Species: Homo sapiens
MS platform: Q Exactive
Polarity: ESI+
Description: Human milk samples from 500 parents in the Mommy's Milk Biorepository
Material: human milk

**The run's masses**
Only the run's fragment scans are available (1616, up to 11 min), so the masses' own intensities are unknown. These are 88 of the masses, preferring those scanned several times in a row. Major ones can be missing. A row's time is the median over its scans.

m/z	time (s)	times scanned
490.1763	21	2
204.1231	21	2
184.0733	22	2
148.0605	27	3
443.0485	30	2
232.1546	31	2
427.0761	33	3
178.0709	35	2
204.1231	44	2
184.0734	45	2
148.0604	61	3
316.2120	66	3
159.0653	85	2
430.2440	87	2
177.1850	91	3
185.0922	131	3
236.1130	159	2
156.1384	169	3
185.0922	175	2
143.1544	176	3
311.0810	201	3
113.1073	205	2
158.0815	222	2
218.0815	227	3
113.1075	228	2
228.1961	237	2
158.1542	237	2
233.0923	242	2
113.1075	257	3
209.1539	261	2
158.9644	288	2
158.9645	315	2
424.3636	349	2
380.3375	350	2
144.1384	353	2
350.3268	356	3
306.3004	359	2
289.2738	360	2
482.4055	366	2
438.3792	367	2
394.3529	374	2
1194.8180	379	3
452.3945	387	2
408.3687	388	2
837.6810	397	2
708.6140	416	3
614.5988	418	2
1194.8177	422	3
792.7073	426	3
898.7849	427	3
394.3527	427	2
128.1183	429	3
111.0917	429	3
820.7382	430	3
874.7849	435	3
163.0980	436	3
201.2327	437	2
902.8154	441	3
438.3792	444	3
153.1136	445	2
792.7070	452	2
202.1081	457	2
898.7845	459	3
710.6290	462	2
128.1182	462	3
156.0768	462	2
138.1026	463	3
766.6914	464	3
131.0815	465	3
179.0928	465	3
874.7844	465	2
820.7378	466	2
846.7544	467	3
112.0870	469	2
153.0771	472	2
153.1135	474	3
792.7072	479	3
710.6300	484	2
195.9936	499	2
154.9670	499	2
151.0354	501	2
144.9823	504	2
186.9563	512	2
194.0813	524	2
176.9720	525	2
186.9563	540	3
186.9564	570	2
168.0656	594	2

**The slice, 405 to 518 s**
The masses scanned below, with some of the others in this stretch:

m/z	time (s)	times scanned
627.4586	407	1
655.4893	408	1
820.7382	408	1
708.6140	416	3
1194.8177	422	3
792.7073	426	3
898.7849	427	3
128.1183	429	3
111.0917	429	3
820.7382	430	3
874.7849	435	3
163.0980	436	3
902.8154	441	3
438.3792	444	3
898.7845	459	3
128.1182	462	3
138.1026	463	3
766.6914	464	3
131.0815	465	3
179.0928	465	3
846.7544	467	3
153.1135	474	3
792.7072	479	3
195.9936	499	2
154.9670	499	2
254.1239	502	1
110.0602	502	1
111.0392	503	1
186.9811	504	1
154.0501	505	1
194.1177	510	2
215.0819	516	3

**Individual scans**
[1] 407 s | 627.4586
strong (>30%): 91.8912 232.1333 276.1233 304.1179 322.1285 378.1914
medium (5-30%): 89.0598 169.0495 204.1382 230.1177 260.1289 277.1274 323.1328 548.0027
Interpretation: Low-mass fragments fit 169.0495 C8H9O4+, 89.0598 C4H9O2+. Formula: undetermined. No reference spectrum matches.

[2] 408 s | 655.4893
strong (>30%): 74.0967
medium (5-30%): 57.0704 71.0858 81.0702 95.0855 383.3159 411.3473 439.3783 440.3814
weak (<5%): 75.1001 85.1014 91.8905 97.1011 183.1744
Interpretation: Low-mass fragments fit 95.0855 C7H11+, 81.0702 C6H9+, 74.0967 C4H12N+, 71.0858 C5H11+. Formula candidates: C36H67N2O8+, score 0.16. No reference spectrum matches.

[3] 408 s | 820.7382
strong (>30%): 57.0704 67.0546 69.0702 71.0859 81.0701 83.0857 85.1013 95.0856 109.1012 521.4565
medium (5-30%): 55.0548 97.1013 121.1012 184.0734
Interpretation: Best ion formula, uncertain: C51H98NO6+. Confidence 0.78.
Peak assignments: m/z 55.0548 C4H7+ | m/z 57.0704 C4H9+ | m/z 67.0546 C5H7+ | m/z 69.0702 C5H9+ | m/z 71.0859 C5H11+ | m/z 81.0701 C6H9+ | m/z 83.0857 C6H11+ | m/z 85.1013 C6H13+ | m/z 95.0856 C7H11+ | m/z 97.1013 C7H13+ | m/z 109.1012 C8H13+ | m/z 121.1012 C9H13+ | m/z 521.4565 C33H61O4+

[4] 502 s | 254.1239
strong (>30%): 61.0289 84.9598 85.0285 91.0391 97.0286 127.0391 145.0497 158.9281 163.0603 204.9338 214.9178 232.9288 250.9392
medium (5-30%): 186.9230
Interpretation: Best ion formula, uncertain: C9H20NO7+. Confidence 0.51.
Peak assignments: m/z 61.0289 C2H5O2+ | m/z 85.0285 C4H5O2+ | m/z 91.0391 C3H7O3+ | m/z 97.0286 C5H5O2+ | m/z 127.0391 C6H7O3+ | m/z 145.0497 C6H9O4+ | m/z 163.0603 C6H11O5+
Chance of each structure for C9H16O7 [M+NH4]+: 0.18 2-(hydroxymethyl)-6-(oxiran-2-ylmethoxy)oxane-3,4,5-triol, OCC1OC(OCC2CO2)C(O)C(O)C1O | 0.05 CC(=O)COC1OC(CO)C(O)C(O)C1O | 0.04 OCC1OC(OC2CC2O)C(O)C(O)C1O | 0.73 other

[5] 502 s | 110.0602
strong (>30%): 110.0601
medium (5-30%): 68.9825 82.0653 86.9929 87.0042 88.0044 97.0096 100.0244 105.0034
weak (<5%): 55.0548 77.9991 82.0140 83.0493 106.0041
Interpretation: Best ion formula, uncertain: C6H8NO+. The call may need more than this one scan.

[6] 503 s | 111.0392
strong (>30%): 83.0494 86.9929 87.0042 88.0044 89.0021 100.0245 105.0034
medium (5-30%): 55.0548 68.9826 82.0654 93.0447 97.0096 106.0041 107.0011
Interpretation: Formula: undetermined. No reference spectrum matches.

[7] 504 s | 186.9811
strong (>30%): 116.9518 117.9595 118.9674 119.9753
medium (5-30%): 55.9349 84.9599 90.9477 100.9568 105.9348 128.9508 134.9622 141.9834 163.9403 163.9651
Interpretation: Reads as inorganic or metal-containing ion. Confidence 0.80.

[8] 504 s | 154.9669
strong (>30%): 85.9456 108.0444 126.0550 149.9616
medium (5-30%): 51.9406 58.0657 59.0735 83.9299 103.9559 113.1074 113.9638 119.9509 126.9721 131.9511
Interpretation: Reads as inorganic or metal-containing ion. This scan alone may not settle the call. Confidence 0.78.

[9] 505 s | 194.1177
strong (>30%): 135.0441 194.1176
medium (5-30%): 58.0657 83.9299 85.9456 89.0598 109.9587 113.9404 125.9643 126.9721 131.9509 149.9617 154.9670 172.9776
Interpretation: The ion is C11H16NO2+. This scan alone may not settle the call.

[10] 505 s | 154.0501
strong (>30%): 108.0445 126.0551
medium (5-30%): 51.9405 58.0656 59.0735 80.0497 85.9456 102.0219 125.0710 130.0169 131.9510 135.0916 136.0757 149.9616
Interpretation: Precursor loses CO to 126.0551, CH2O2 to 108.0445, C2H2O3 to 80.0497. Formula candidates: C7H8NO3+, score 0.82. Top candidate: [M+H]+ of C7H7NO3. If C7H8NO3+: assigned product ions: 126.0551 C6H8NO2+, 108.0445 C6H6NO+, 80.0497 C5H6N+. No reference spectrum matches.

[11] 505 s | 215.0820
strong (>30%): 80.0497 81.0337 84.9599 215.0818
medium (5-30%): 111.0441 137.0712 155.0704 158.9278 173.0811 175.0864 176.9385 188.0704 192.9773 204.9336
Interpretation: Best ion formula, uncertain: C12H11N2O2+. Confidence 0.74.
Peak assignments: m/z 80.0497 C5H6N+ | m/z 81.0337 C5H5O+ | m/z 111.0441 C6H7O2+ | m/z 188.0704 C11H10NO2+ | m/z 215.0818 C12H11N2O2+ precursor

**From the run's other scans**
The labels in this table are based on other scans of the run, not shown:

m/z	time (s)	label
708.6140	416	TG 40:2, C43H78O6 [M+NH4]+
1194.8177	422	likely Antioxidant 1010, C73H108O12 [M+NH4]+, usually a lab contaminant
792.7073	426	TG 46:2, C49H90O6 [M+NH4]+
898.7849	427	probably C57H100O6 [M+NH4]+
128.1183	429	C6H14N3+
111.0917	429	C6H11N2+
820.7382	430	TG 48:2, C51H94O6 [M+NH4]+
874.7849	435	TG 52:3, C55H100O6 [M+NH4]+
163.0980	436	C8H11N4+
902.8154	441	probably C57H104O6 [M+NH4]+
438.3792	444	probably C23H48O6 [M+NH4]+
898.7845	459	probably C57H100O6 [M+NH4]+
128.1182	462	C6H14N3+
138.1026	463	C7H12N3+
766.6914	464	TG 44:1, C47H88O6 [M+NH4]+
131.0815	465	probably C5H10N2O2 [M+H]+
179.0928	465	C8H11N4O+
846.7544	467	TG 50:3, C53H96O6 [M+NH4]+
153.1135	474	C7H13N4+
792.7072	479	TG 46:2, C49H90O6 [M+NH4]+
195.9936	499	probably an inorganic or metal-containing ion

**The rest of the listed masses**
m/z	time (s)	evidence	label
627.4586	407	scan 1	unknown
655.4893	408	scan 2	unknown
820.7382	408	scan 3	tentatively C51H98NO6+
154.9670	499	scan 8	probably an inorganic or metal-containing ion
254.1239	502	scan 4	tentatively C9H20NO7+
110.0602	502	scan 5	tentatively C6H8NO+
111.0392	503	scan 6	unknown
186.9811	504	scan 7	probably an inorganic or metal-containing ion
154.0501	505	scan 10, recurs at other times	unknown (perhaps background, or a peak's tail)
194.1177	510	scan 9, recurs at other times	probably C11H16NO2+ (perhaps background, or a peak's tail)
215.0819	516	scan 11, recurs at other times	tentatively C12H11N2O2+ (perhaps background, or a peak's tail)